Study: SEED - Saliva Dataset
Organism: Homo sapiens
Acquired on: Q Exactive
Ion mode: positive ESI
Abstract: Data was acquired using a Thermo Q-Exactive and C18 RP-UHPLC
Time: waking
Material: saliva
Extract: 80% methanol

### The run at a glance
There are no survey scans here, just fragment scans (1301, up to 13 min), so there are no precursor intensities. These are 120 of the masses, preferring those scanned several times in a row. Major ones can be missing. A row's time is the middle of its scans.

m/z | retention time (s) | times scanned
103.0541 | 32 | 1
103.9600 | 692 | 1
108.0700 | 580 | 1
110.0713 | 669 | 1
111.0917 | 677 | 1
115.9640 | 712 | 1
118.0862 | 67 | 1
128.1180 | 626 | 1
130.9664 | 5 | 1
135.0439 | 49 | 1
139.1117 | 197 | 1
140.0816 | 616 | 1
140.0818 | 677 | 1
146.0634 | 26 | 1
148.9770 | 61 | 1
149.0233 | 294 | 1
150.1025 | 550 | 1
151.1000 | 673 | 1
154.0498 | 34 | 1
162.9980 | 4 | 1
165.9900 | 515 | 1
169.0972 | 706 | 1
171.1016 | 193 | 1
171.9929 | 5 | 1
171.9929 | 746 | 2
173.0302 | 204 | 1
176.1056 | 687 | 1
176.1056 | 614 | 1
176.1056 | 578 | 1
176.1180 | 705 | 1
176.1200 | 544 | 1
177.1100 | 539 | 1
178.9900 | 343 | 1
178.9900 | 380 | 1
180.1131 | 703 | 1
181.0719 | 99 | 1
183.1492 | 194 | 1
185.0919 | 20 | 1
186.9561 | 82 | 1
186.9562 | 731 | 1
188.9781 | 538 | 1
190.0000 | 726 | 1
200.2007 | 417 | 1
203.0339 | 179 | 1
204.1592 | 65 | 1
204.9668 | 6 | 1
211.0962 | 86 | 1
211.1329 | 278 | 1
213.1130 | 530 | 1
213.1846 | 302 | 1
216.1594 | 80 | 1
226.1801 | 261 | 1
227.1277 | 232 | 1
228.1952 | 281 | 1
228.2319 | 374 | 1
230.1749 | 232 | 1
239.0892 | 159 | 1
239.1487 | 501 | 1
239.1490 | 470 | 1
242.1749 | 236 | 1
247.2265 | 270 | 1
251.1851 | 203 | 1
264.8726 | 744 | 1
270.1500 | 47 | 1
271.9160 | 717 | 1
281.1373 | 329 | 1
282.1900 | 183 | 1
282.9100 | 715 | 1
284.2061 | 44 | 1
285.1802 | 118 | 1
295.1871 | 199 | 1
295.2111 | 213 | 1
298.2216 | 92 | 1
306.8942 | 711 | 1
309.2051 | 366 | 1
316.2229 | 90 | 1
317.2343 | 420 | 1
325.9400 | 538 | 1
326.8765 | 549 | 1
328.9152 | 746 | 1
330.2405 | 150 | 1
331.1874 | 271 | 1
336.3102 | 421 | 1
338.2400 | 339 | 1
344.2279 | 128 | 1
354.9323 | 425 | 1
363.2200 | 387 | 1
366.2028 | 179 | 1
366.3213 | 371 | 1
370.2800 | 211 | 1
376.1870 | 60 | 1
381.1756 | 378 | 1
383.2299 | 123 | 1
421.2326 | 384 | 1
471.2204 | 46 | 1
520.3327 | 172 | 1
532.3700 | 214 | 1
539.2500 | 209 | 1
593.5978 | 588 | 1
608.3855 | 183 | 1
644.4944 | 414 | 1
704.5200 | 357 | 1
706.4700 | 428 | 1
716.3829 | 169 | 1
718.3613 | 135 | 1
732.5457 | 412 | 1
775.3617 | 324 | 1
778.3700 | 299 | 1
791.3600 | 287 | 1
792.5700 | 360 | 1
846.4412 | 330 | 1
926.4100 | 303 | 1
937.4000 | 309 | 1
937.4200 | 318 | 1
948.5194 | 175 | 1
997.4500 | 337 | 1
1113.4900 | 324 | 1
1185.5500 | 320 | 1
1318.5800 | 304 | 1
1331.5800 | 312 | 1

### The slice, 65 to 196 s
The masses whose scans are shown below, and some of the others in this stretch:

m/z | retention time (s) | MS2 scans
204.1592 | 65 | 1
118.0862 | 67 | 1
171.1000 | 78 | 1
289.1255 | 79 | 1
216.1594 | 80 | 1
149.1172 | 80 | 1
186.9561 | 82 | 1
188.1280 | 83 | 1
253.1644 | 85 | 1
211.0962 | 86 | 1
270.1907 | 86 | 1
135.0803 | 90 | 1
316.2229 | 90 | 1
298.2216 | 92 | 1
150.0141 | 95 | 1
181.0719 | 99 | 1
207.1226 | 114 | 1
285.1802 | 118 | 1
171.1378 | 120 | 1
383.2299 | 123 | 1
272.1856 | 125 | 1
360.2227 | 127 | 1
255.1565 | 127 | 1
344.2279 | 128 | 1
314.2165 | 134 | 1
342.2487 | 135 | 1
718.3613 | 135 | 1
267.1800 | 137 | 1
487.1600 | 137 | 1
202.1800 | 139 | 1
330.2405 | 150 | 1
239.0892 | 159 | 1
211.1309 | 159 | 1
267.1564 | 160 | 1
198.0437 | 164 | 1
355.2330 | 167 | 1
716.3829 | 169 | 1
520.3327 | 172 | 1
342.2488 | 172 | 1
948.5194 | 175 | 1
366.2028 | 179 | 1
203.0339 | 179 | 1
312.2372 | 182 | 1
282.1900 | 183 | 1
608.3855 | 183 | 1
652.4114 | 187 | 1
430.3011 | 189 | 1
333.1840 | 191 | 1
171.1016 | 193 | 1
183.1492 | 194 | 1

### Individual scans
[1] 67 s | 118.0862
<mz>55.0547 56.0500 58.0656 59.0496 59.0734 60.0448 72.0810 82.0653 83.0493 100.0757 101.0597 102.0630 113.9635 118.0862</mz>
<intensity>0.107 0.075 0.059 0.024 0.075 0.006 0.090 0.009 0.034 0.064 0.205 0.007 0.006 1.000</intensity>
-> Tentative: 5-aminopentanoate (C5H11NO2, [M+H]+), NCCCCC(=O)O, or a close isomer. The isomer 3-Amino-2,2-dimethylpropanoic acid (CC(C)(CN)C(=O)O) fits about as well.
Peak assignments:
- m/z 118.0862 precursor
- m/z 101.0597 C5H9O2+
- m/z 100.0757 C5H10NO+
- m/z 83.0493 C5H7O+
- m/z 82.0653 C5H8N+
- m/z 72.0810 C4H10N+
- m/z 59.0496 C3H7O+
- m/z 58.0656 C3H8N+
- m/z 56.0500 C3H6N+
- m/z 55.0547 C4H7+

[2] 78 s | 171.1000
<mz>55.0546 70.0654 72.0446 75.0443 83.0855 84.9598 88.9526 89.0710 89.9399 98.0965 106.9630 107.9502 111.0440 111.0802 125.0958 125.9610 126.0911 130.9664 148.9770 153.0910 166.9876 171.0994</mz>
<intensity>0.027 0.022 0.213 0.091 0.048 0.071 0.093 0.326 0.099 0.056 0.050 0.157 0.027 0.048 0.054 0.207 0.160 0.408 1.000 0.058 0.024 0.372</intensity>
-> Ion formula probably C7H16NaO3+. This ion alone may not settle the call. Some main peaks are unassigned, so the spectrum may be mixed.

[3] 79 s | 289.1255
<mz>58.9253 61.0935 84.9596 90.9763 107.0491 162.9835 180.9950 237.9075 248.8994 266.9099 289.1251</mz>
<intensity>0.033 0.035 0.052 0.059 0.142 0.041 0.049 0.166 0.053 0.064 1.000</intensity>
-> Ion formula probably C11H22NaO7+. This ion alone may not settle the call.

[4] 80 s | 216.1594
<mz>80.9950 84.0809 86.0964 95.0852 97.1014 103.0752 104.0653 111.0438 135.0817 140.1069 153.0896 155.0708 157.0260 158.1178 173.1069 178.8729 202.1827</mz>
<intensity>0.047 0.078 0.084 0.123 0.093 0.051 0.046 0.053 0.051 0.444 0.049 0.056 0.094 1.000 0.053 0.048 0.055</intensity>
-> [M+H]+ of C11H21NO3; best candidate, uncertain: CC(=O)CC(C)NCCCCCC(=O)O. Estimated probability 0.52.
Possible structures for C11H21NO3 [M+H]+ (probability):
- 52% CC(=O)CC(C)NCCCCCC(=O)O
- 48% none of these
Peak assignments:
- m/z 158.1178 C8H16NO2+
- m/z 140.1069 C8H14NO+
- m/z 111.0438 C6H7O2+
- m/z 103.0752 C5H11O2+
- m/z 97.1014 C7H13+
- m/z 95.0852 C7H11+
- m/z 86.0964 C5H12N+
- m/z 84.0809 C5H10N+

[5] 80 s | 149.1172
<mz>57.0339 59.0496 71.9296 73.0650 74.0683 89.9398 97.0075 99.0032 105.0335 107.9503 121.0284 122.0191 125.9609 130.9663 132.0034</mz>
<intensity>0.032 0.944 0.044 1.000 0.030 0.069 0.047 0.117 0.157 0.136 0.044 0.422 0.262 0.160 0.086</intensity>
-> Ion C7H17O3+, likely [M+H]+ of C7H16O3; structure open. Estimated probability 0.94. Class: Organooxygen compounds.
Peak assignments:
- m/z 73.0650 C4H9O+
- m/z 59.0496 C3H7O+

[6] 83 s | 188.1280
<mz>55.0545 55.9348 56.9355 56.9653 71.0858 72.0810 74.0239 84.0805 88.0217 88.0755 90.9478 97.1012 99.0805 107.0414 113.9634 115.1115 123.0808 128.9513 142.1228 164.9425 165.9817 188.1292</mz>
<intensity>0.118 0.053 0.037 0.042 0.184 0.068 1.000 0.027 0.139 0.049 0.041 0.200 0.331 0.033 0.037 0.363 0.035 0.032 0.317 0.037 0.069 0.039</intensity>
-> [M+H]+ of C9H17NO3; best candidate, uncertain: 2-amino-4-oxononanoic acid, CCCCCC(=O)CC(N)C(=O)O. Estimated probability 0.68. Class: Carboxylic acids and derivatives.
Possible structures for C9H17NO3 [M+H]+ (probability):
- 68% 2-amino-4-oxononanoic acid, CCCCCC(=O)CC(N)C(=O)O
- 32% none of these
Peak assignments:
- m/z 188.1292 precursor
- m/z 142.1228 C8H16NO+
- m/z 115.1115 C7H15O+
- m/z 99.0805 C6H11O+
- m/z 97.1012 C7H13+
- m/z 88.0755 C4H10NO+
- m/z 74.0239 C2H4NO2+
- m/z 72.0810 C4H10N+
- m/z 71.0858 C5H11+
- m/z 55.0545 C4H7+

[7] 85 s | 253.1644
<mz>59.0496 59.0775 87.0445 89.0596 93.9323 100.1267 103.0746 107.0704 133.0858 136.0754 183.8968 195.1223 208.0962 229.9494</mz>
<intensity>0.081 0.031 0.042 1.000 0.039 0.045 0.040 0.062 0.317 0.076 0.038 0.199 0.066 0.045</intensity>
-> Ion C11H25O6+, likely [M+H]+ of C11H24O6; structure open. Estimated probability 0.97. Class: Organooxygen compounds.
Possible structures for C11H24O6 [M+H]+ (probability):
- 11% CC(CO)OCCOCCOCCOCCO (in silico)
- 89% none of these
Peak assignments:
- m/z 195.1223 C8H19O5+
- m/z 133.0858 C6H13O3+
- m/z 107.0704 C4H11O3+
- m/z 89.0596 C4H9O2+
- m/z 87.0445 C4H7O2+
- m/z 59.0496 C3H7O+

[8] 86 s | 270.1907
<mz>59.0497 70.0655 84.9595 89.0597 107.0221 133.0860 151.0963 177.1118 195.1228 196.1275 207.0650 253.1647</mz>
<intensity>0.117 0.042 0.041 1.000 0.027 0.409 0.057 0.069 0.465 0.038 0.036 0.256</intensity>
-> Elutes with scan 7, and together they fit one molecule, C11H24O6, as [M+H]+ there and [M+NH4]+ here. So this ion is probably C11H28NO6+.
Possible structures for C11H24O6 [M+NH4]+ (probability):
- 10% CC(CO)OCCOCCOCCOCCO (in silico)
- 10% CC(O)COCCOCCOCCOCCO
- 7% 2,5,8,11,14-Pentaoxahexadecan-16-ol, COCCOCCOCCOCCOCCO
- 73% none of these
Peak assignments:
- m/z 253.1647 C11H25O6+
- m/z 195.1228 C8H19O5+
- m/z 177.1118 C8H17O4+
- m/z 151.0963 C6H15O4+
- m/z 133.0860 C6H13O3+
- m/z 89.0597 C4H9O2+
- m/z 59.0497 C3H7O+

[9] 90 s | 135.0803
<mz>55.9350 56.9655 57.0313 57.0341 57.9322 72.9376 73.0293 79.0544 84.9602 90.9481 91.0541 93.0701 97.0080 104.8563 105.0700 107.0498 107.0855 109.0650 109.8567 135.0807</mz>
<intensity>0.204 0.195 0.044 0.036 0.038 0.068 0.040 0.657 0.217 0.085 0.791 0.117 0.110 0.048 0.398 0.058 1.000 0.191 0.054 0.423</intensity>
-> The ion is C9H11O+. Estimated probability 1.00.
Peak assignments:
- m/z 135.0807 precursor
- m/z 109.0650 C7H9O+
- m/z 107.0855 C8H11+
- m/z 107.0498 C7H7O+
- m/z 105.0700 C8H9+
- m/z 93.0701 C7H9+
- m/z 91.0541 C7H7+
- m/z 79.0544 C6H7+

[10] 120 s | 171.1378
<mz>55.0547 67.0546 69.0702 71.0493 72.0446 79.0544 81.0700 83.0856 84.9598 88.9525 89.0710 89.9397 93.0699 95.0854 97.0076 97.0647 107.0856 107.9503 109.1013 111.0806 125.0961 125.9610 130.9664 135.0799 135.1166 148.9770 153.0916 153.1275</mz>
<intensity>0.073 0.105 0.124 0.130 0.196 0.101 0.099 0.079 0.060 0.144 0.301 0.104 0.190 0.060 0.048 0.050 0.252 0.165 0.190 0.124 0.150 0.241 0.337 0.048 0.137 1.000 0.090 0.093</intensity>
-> The ion is C10H19O2+. Some main peaks are unassigned, so the spectrum may be mixed.

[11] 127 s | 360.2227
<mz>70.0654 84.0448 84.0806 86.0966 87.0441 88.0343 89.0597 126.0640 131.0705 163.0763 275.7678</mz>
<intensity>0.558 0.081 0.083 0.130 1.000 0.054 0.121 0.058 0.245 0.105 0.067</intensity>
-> Small ions: 131.0705 C6H11O3+, 89.0597 C4H9O2+, 87.0441 C4H7O2+, 86.0966 C5H12N+, 84.0806 C5H10N+, 84.0448 C4H6NO+, 70.0654 C4H8N+. Often a marker: 70.0654 (proline immonium); isomers are possible. No confident formula. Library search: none.

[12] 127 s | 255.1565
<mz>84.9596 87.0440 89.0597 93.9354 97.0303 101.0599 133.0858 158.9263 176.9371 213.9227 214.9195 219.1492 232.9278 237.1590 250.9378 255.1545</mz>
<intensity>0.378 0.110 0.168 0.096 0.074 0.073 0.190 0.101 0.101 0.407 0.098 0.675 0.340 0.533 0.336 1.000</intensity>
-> Small ions: 133.0858 C6H13O3+, 101.0599 C5H9O2+, 89.0597 C4H9O2+, 87.0440 C4H7O2+. Often a marker: 133.0858 (polyethylene glycol unit), 89.0597 (polyethylene glycol unit); isomers are possible. No confident formula. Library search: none.

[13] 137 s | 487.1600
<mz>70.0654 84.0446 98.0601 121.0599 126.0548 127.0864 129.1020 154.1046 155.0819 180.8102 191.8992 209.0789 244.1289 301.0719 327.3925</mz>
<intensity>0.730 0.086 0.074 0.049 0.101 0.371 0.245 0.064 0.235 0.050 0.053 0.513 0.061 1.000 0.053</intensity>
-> Small ions: 155.0819 C7H11N2O2+, 98.0601 C5H8NO+, 84.0446 C4H6NO+, 70.0654 C4H8N+. Often a marker: 70.0654 (proline immonium); isomers are possible. No confident formula. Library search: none.

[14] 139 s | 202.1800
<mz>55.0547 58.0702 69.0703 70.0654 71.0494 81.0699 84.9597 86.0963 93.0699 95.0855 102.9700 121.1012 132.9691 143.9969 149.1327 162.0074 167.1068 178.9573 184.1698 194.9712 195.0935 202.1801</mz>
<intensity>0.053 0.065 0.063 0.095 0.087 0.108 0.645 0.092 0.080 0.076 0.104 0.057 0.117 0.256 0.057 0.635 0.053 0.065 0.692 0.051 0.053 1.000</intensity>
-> The ion is C11H24NO2+.

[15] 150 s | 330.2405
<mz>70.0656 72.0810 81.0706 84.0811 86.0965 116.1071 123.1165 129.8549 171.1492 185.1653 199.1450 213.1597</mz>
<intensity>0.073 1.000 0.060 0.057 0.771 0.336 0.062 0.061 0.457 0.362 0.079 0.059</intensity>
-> Small ions: 171.1492 C9H19N2O+, 123.1165 C9H15+, 116.1071 C6H14NO+, 86.0965 C5H12N+, 84.0811 C5H10N+, 81.0706 C6H9+, 72.0810 C4H10N+, 70.0656 C4H8N+. Often a marker: 86.0965 (leucine or isoleucine immonium); isomers are possible. No confident formula. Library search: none.

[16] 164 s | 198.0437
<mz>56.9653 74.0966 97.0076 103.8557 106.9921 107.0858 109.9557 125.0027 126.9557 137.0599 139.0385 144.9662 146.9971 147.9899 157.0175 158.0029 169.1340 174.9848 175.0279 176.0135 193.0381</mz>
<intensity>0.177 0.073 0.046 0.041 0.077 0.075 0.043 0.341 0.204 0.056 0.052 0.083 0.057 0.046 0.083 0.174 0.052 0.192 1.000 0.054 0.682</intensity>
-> Reads as calcium adduct ion (CaC7H12NO3+). Estimated probability 0.67.

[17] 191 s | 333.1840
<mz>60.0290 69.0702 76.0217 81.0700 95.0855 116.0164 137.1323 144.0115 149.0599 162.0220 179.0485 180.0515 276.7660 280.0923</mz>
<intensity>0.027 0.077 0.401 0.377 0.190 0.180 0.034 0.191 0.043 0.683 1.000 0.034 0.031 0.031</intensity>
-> Ion formula probably C15H29N2O4S+. Estimated probability 0.66.
Peak assignments:
- m/z 162.0220 C5H8NO3S+
- m/z 149.0599 C9H9O2+
- m/z 144.0115 C5H6NO2S+
- m/z 116.0164 C4H6NOS+
- m/z 95.0855 C7H11+
- m/z 81.0700 C6H9+
- m/z 76.0217 C2H6NS+
- m/z 69.0702 C5H9+

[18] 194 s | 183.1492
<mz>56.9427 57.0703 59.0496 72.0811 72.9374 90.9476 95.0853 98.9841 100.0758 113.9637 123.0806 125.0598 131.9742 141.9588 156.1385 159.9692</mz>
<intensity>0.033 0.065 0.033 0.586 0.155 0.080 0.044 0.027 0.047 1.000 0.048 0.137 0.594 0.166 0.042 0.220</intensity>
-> Reads as inorganic or metal-containing ion. Estimated probability 0.80.

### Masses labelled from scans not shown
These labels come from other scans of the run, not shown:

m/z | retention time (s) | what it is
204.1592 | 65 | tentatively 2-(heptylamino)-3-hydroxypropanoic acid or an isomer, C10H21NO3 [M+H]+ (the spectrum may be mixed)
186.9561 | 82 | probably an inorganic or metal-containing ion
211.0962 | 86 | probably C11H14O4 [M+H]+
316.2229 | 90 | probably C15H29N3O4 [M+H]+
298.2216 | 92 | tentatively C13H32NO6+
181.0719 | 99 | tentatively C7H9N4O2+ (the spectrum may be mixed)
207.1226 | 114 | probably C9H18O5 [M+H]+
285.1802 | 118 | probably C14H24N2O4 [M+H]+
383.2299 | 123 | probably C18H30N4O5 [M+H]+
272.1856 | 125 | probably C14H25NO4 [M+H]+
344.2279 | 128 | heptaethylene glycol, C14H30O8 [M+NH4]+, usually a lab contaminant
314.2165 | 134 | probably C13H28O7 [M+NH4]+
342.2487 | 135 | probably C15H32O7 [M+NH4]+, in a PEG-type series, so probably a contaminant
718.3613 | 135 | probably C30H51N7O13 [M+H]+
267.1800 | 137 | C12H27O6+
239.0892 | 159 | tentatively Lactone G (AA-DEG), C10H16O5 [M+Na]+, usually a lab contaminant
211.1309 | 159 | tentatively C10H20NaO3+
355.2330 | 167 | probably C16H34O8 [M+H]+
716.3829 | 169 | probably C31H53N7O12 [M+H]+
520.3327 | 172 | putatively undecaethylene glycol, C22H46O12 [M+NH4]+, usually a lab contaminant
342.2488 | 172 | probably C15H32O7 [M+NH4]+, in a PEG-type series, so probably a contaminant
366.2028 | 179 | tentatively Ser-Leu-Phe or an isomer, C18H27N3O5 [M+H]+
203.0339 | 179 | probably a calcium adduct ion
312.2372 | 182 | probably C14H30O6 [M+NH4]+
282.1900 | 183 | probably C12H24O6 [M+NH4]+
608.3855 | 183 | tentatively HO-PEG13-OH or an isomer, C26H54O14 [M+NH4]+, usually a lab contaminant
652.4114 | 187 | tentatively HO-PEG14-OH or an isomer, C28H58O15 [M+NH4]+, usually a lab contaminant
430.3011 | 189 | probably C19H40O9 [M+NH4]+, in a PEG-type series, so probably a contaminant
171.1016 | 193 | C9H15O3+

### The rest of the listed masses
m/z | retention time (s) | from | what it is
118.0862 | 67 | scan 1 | tentatively 5-aminopentanoate or an isomer, C5H11NO2 [M+H]+
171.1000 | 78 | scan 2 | tentatively C7H16NaO3+ (the spectrum may be mixed)
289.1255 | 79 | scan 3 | tentatively C11H22NaO7+
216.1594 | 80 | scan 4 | tentatively CC(=O)CC(C)NCCCCCC(=O)O, C11H21NO3 [M+H]+
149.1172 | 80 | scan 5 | probably C7H16O3 [M+H]+
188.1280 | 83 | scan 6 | tentatively 2-amino-4-oxononanoic acid, C9H17NO3 [M+H]+
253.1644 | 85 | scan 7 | probably C11H24O6 [M+H]+
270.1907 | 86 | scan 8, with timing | probably [M+NH4]+ of the molecule that gives 253.1644 (C11H24O6)
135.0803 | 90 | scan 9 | C9H11O+
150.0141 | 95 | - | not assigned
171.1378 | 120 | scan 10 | probably C10H19O2+ (the spectrum may be mixed)
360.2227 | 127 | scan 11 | not assigned
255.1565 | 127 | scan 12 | not assigned
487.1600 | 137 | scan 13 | not assigned
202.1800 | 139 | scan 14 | probably C11H24NO2+
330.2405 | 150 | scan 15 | not assigned
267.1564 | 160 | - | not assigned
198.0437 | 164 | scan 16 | probably a calcium adduct ion
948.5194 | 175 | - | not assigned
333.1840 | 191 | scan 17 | tentatively C15H29N2O4S+
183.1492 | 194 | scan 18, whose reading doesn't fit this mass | not assigned

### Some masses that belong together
- At 85 s, 2 masses probably come from one molecule, C11H24O6: 253.1644 [M+H]+ and 270.1907 [M+NH4]+.